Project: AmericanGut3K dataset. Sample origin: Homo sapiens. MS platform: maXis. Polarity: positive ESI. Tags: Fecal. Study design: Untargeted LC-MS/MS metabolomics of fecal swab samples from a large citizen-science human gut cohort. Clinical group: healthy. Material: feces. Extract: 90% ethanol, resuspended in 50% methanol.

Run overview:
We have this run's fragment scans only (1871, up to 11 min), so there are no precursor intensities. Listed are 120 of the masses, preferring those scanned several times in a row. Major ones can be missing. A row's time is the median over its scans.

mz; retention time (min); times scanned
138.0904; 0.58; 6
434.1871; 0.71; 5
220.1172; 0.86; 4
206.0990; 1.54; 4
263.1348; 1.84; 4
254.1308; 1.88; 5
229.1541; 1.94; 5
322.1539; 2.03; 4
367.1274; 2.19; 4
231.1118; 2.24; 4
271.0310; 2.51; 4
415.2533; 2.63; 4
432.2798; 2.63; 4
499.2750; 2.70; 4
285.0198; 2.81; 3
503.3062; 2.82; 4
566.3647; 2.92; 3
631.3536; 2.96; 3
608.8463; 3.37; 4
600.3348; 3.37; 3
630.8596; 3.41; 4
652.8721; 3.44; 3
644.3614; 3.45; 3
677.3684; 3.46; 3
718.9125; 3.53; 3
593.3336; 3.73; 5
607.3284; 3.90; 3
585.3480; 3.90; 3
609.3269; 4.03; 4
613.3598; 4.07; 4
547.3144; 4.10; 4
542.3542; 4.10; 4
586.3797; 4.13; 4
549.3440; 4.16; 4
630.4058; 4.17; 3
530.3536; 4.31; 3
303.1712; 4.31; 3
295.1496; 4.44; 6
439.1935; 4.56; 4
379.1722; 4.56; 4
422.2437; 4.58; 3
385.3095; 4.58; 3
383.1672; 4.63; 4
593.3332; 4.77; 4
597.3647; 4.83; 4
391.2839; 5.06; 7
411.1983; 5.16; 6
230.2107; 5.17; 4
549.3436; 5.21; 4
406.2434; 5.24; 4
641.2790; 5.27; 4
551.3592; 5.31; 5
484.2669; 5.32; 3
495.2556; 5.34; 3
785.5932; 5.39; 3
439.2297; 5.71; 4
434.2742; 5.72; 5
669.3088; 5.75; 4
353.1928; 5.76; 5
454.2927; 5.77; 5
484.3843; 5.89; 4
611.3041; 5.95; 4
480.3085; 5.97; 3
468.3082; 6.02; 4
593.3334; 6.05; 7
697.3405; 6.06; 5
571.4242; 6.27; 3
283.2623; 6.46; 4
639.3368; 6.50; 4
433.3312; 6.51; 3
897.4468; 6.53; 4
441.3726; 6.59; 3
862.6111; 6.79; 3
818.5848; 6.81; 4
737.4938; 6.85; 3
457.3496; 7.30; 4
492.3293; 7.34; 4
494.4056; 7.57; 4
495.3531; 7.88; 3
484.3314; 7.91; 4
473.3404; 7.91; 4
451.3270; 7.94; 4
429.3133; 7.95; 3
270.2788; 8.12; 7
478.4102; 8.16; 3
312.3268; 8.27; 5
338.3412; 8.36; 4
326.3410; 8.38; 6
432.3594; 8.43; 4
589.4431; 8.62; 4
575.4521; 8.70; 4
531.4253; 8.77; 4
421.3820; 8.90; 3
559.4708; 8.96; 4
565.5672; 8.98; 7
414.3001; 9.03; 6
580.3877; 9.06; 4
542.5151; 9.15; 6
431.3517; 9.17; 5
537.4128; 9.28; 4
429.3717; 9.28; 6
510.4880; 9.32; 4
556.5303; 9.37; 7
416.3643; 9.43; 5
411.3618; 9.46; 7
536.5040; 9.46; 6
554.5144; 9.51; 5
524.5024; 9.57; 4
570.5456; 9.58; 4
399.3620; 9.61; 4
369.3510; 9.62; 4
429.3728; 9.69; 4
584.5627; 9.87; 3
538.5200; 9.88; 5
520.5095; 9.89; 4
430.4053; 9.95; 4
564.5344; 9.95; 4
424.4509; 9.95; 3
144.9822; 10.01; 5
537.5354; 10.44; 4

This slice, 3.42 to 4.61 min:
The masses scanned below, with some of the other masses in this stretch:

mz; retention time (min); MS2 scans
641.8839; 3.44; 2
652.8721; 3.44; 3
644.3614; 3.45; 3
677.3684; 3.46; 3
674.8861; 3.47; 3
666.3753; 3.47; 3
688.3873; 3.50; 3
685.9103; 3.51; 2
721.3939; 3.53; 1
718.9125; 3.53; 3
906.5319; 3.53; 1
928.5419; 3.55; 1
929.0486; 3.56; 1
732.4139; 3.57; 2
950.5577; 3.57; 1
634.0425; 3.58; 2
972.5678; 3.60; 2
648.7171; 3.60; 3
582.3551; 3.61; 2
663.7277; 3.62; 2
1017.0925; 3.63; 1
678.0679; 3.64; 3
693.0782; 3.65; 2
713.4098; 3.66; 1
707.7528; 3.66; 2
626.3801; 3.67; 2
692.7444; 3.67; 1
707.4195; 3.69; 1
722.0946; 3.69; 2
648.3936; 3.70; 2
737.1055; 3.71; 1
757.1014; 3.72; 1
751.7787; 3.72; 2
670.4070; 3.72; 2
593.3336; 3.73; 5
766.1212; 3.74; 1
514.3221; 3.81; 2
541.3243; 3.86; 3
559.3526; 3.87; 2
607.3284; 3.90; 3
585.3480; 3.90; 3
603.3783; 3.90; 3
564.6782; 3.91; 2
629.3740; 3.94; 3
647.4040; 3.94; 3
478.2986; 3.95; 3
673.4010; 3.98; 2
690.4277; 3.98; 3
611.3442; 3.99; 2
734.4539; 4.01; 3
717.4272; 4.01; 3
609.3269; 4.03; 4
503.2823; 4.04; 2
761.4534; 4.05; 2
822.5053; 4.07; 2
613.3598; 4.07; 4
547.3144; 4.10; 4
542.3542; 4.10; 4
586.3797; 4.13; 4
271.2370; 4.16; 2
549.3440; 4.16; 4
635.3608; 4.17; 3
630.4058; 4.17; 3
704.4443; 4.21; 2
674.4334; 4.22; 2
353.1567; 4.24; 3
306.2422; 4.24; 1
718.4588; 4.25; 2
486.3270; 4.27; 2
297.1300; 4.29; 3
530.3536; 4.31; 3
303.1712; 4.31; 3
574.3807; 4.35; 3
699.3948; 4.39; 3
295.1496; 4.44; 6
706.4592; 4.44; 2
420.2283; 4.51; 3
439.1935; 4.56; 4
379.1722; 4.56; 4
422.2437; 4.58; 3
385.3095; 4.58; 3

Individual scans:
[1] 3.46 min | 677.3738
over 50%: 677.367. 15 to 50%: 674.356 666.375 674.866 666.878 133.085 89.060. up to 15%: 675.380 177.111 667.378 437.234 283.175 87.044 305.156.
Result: Tentative composition C31H58NaO14+. This ion alone may not settle the call.

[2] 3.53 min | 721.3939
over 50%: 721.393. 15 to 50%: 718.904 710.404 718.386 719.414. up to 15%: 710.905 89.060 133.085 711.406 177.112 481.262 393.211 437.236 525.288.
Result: Small ions: 89.060 C4H9O2+.

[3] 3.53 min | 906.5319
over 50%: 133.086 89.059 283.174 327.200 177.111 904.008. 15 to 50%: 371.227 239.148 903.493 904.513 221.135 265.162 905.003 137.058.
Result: Tentative composition C52H76NO12+. This ion alone may not settle the call.
Assigned peaks: m/z 137.058 C8H9O2+; m/z 239.148 C10H23O6+; m/z 265.162 C12H25O6+; m/z 283.174 C12H27O7+; m/z 327.200 C14H31O8+; m/z 371.227 C16H35O9+

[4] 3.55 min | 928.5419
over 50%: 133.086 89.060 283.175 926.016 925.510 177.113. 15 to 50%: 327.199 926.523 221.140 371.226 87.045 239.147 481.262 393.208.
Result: Small ions: 89.060 C4H9O2+, 87.045 C4H7O2+.

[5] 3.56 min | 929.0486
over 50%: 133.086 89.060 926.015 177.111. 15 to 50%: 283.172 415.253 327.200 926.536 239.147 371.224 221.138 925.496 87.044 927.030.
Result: Small ions: 89.060 C4H9O2+, 87.044 C4H7O2+.

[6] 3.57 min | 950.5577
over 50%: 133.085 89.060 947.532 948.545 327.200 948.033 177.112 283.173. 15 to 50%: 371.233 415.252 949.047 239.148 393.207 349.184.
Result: Small ions: 89.060 C4H9O2+.

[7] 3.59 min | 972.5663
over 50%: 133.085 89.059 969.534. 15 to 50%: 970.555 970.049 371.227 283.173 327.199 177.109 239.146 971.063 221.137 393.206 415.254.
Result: Small ions: 89.059 C4H9O2+.

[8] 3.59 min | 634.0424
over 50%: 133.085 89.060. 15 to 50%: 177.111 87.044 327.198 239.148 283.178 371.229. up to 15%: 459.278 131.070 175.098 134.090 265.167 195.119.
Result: Small ions: 89.060 C4H9O2+, 87.044 C4H7O2+.

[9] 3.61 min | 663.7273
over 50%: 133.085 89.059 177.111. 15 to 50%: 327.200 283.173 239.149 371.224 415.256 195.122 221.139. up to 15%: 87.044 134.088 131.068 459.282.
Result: Small ions: 89.059 C4H9O2+, 87.044 C4H7O2+.

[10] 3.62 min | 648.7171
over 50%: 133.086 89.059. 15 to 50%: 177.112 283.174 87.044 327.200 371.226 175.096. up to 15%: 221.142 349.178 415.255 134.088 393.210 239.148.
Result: Small ions: 89.059 C4H9O2+, 87.044 C4H7O2+.

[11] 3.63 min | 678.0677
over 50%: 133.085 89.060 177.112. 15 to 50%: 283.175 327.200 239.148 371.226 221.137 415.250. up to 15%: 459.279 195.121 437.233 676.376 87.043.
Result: Small ions: 89.060 C4H9O2+, 87.043 C4H7O2+.

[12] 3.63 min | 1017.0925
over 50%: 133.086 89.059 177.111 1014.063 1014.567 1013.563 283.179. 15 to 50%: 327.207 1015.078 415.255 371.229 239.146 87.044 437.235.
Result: Small ions: 89.059 C4H9O2+, 87.044 C4H7O2+.

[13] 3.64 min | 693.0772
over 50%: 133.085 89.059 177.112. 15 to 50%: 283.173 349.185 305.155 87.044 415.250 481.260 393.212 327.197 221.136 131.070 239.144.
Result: Small ions: 89.059 C4H9O2+, 87.044 C4H7O2+.

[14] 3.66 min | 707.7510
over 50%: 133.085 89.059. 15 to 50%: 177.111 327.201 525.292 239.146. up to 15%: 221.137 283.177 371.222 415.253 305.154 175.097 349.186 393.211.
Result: Small ions: 89.059 C4H9O2+.

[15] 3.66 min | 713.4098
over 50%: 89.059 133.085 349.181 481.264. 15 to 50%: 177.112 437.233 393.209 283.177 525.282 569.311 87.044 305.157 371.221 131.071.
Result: Small ions: 89.059 C4H9O2+, 87.044 C4H7O2+.

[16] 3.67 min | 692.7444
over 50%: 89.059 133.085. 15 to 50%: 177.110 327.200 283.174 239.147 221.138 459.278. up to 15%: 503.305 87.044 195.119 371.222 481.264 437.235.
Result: Small ions: 89.059 C4H9O2+, 87.044 C4H7O2+.

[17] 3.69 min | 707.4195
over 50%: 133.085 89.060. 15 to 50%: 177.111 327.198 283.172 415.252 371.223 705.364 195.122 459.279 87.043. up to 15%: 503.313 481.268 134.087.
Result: Small ions: 89.060 C4H9O2+, 87.043 C4H7O2+.

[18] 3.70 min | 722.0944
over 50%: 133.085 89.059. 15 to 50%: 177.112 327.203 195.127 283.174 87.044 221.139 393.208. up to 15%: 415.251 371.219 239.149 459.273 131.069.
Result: Small ions: 89.059 C4H9O2+, 87.044 C4H7O2+.

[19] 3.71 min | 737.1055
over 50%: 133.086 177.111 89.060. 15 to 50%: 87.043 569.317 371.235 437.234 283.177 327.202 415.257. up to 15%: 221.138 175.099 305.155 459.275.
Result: Small ions: 89.060 C4H9O2+, 87.043 C4H7O2+.

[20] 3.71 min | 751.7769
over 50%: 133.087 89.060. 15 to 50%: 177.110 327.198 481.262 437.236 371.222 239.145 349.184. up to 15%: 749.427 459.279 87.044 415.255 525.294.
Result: Small ions: 89.060 C4H9O2+, 87.044 C4H7O2+.

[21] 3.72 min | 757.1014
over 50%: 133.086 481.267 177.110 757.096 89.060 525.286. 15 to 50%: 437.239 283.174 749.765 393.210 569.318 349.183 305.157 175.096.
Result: Small ions: 89.060 C4H9O2+.

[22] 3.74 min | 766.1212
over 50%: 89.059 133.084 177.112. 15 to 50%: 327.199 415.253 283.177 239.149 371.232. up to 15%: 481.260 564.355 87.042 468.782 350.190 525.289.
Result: Small ions: 89.059 C4H9O2+.

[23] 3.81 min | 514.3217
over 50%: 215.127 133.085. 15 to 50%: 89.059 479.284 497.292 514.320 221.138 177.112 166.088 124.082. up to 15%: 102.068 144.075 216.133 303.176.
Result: Ion C23H48NO11+, likely [M+NH4]+ of C23H44O11; structure open.
Assigned peaks: m/z 89.059 C4H9O2+; m/z 133.085 C6H13O3+; m/z 177.112 C8H17O4+; m/z 215.127 C11H19O4+; m/z 221.138 C10H21O5+; m/z 479.284 C23H43O10+; m/z 497.292 C23H45O11+; m/z 514.320 precursor
Ranked candidates for C23H44O11 [M+NH4]+: O=C(O)CCCCCCCC(=O)OCCOCCOCCOCCOCCOCCOCCO (in silico) (20%); none of these (80%)

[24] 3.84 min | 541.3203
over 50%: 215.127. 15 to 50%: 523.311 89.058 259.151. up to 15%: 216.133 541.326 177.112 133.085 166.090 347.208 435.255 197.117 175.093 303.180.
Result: Ion C25H49O12+, likely [M+H]+ of C25H48O12; structure open.
Assigned peaks: m/z 133.085 C6H13O3+; m/z 177.112 C8H17O4+; m/z 197.117 C11H17O3+; m/z 215.127 C11H19O4+; m/z 259.151 C13H23O5+; m/z 303.180 C15H27O6+; m/z 435.255 C21H39O9+; m/z 523.311 C25H47O11+; m/z 541.326 precursor
Ranked candidates for C25H48O12 [M+H]+: O=C(O)CCCCCCCC(=O)OCCOCCOCCOCCOCCOCCOCCOCCO (in silico) (19%); none of these (81%)

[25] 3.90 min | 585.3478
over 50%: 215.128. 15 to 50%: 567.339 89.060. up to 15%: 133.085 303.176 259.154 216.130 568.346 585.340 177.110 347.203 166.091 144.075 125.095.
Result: Ion C27H53O13+, likely [M+H]+ of C27H52O13; structure open.
Assigned peaks: m/z 89.060 C4H9O2+; m/z 125.095 C8H13O+; m/z 133.085 C6H13O3+; m/z 215.128 C11H19O4+; m/z 259.154 C13H23O5+; m/z 347.203 C17H31O7+; m/z 567.339 C27H51O12+; m/z 585.340 precursor
Ranked candidates for C27H52O13 [M+H]+: O=C(O)CCCCCCCC(=O)OCCOCCOCCOCCOCCOCCOCCOCCOCCO (in silico) (17%); O=C(CCCCCCCC(=O)OCCOCCOCCOCCOCCO)OCCOCCOCCOCCO (in silico) (4%); none of these (79%)

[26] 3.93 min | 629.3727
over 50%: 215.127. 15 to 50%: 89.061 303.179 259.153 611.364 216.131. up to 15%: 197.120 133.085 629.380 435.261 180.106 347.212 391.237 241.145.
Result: Ion C29H57O14+, likely [M+H]+ of C29H56O14; structure open.
Assigned peaks: m/z 133.085 C6H13O3+; m/z 215.127 C11H19O4+; m/z 259.153 C13H23O5+; m/z 303.179 C15H27O6+; m/z 611.364 C29H55O13+
Ranked candidates for C29H56O14 [M+H]+: O=C(O)CCCCCCCC(=O)OCCOCCOCCOCCOCCOCCOCCOCCOCCOCCO (in silico) (20%); none of these (80%)

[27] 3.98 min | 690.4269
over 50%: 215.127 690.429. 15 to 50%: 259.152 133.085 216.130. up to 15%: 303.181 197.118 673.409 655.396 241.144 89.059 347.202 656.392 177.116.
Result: Ion C31H64NO15+, likely [M+NH4]+ of C31H60O15; structure open.
Assigned peaks: m/z 89.059 C4H9O2+; m/z 133.085 C6H13O3+; m/z 197.118 C11H17O3+; m/z 215.127 C11H19O4+; m/z 241.144 C13H21O4+; m/z 259.152 C13H23O5+; m/z 303.181 C15H27O6+; m/z 690.429 precursor
Ranked candidates for C31H60O15 [M+NH4]+: O=C(O)CCCCCCCC(=O)OCCOCCOCCOCCOCCOCCOCCOCCOCCOCCOCCO (in silico) (19%); none of these (81%)

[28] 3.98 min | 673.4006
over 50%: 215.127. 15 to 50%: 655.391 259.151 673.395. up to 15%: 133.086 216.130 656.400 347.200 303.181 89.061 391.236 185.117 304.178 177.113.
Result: Appears at about the same time as scan 27, and together they fit one molecule, C31H60O15, as [M+NH4]+ there and [M+H]+ here. So this ion is probably C31H61O15+.
Assigned peaks: m/z 133.086 C6H13O3+; m/z 185.117 C10H17O3+; m/z 215.127 C11H19O4+; m/z 259.151 C13H23O5+; m/z 303.181 C15H27O6+; m/z 347.200 C24H27O2+; m/z 655.391 C31H59O14+; m/z 673.395 precursor
Ranked candidates for C31H60O15 [M+H]+: O=C(O)CCCCCCCC(=O)OCCOCCOCCOCCOCCOCCOCCOCCOCCOCCOCCO (in silico) (22%); none of these (78%)

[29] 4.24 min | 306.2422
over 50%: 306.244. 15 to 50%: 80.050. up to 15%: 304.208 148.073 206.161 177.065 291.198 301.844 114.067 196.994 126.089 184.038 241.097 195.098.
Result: Composition C19H32NO2+; not identified further.
Assigned peaks: m/z 80.050 C5H6N+; m/z 306.244 precursor

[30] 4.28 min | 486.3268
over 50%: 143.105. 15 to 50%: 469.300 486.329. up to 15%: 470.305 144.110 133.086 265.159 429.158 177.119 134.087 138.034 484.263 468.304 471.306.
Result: Ion C22H48NO10+, likely [M+NH4]+ of C22H44O10; structure open.
Assigned peaks: m/z 133.086 C6H13O3+; m/z 143.105 C8H15O2+; m/z 469.300 C22H45O10+; m/z 486.329 precursor
Ranked candidates for C22H44O10 [M+NH4]+: CCCCCC(=O)OCCOCCOCCOCCOCCOCCOCCOCCO (45%); none of these (55%)

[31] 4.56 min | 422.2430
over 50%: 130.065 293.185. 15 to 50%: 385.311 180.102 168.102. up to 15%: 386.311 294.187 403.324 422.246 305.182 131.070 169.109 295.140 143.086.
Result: Ion C25H32N3O3+, likely [M+H]+ of C25H31N3O3; structure open.
Assigned peaks: m/z 130.065 C9H8N+; m/z 168.102 C9H14NO2+; m/z 180.102 C10H14NO2+; m/z 293.185 C16H25N2O3+; m/z 422.246 precursor

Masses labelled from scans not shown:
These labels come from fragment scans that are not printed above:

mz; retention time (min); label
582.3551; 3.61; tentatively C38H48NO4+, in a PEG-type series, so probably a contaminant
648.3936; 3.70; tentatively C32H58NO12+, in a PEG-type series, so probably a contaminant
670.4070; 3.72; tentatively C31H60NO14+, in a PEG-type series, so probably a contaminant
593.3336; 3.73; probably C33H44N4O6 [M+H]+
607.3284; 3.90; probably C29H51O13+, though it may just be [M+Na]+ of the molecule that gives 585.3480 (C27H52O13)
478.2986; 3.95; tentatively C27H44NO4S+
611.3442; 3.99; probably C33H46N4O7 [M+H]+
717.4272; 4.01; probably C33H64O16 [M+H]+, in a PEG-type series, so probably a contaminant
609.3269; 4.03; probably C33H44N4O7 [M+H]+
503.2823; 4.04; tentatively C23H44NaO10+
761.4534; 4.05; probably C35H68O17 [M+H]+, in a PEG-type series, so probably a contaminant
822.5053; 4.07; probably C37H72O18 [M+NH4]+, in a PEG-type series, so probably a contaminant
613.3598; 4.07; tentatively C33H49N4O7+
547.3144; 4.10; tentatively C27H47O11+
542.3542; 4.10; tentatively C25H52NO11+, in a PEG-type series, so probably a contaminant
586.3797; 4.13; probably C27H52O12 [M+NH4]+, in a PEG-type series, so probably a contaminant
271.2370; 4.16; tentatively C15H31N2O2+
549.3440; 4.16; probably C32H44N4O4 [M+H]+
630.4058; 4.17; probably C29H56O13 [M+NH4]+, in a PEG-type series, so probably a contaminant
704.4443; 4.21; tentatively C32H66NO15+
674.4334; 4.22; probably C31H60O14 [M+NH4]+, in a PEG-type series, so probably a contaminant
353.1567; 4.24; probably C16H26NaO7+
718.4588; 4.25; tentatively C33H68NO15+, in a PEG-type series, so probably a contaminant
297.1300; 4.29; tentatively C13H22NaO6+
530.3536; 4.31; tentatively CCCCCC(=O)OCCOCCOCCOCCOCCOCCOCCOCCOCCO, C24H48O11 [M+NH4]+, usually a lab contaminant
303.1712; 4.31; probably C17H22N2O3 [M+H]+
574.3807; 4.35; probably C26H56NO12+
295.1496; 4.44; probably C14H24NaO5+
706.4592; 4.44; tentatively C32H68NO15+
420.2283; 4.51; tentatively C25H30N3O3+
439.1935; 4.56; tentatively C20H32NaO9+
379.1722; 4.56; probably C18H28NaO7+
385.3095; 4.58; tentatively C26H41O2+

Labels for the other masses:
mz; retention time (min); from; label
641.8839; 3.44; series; probably a PEG-type polymer or detergent, one of a series 44.026 Da apart in neutral mass
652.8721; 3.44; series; probably a PEG-type polymer or detergent, one of a series 44.026 Da apart in neutral mass
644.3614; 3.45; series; probably a PEG-type polymer or detergent, one of a series 44.026 Da apart in neutral mass
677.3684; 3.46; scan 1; tentatively C31H58NaO14+, in a PEG-type series, so probably a contaminant
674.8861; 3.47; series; probably a PEG-type polymer or detergent, one of a series 44.026 Da apart in neutral mass
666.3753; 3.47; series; probably a PEG-type polymer or detergent, one of a series 44.026 Da apart in neutral mass
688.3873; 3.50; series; probably a PEG-type polymer or detergent, one of a series 44.026 Da apart in neutral mass
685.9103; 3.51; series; probably a PEG-type polymer or detergent, one of a series 44.026 Da apart in neutral mass
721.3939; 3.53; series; probably a PEG-type polymer or detergent, one of a series 44.026 Da apart in neutral mass
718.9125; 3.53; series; probably a PEG-type polymer or detergent, one of a series 44.026 Da apart in neutral mass
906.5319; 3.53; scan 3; tentatively C52H76NO12+
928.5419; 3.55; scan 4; not assigned
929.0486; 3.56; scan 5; not assigned
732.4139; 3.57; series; probably a PEG-type polymer or detergent, one of a series 44.026 Da apart in neutral mass
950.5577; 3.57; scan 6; not assigned
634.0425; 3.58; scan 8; not assigned
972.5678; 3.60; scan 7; not assigned
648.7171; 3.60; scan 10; not assigned
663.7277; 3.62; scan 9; not assigned
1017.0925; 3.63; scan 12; not assigned
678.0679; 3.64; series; probably a PEG-type polymer or detergent, one of a series 44.026 Da apart in neutral mass
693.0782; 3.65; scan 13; not assigned
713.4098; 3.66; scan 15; not assigned
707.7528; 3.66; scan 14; not assigned
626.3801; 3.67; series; probably a PEG-type polymer or detergent, one of a series 44.026 Da apart in neutral mass
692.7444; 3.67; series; probably a PEG-type polymer or detergent, one of a series 44.026 Da apart in neutral mass
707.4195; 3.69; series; probably a PEG-type polymer or detergent, one of a series 44.026 Da apart in neutral mass
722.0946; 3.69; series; probably a PEG-type polymer or detergent, one of a series 44.026 Da apart in neutral mass
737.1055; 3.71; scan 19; not assigned
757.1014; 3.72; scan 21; not assigned
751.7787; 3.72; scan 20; not assigned
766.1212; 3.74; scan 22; not assigned
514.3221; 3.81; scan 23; probably C23H44O11 [M+NH4]+
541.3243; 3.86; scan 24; probably C25H48O12 [M+H]+, in a PEG-type series, so probably a contaminant
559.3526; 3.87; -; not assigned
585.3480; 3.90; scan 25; probably C27H52O13 [M+H]+, in a PEG-type series, so probably a contaminant
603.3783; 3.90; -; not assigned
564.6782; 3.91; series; probably a PEG-type polymer or detergent, one of a series 44.026 Da apart in neutral mass
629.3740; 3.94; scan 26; probably C29H56O14 [M+H]+, in a PEG-type series, so probably a contaminant
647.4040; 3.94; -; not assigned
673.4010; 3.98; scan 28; probably C31H60O15 [M+H]+, in a PEG-type series, so probably a contaminant
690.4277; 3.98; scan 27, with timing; probably [M+NH4]+ of the molecule that gives 673.4010 (C31H60O15), in a PEG-type series, so probably a contaminant
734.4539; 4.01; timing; probably [M+NH4]+ of the molecule that gives 717.4272 (C33H64O16), in a PEG-type series, so probably a contaminant
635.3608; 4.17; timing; probably [M+Na]+ of the molecule that gives 630.4058 (C29H56O13), in a PEG-type series, so probably a contaminant
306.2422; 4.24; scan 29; C19H32NO2+
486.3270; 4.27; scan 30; probably C22H44O10 [M+NH4]+
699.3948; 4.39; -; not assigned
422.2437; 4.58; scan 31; probably C25H31N3O3 [M+H]+

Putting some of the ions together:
- At 3.98 min, 2 masses probably come from one molecule, C31H60O15, in a PEG-type series, so probably a contaminant: 673.4010 [M+H]+ and 690.4277 [M+NH4]+.
- At 4.01 min, 2 masses probably come from one molecule, C33H64O16, in a PEG-type series, so probably a contaminant: 717.4272 [M+H]+ and 734.4539 [M+NH4]+.
- At 4.17 min, 2 masses probably come from one molecule, C29H56O13, in a PEG-type series, so probably a contaminant: 630.4058 [M+NH4]+ and 635.3608 [M+Na]+.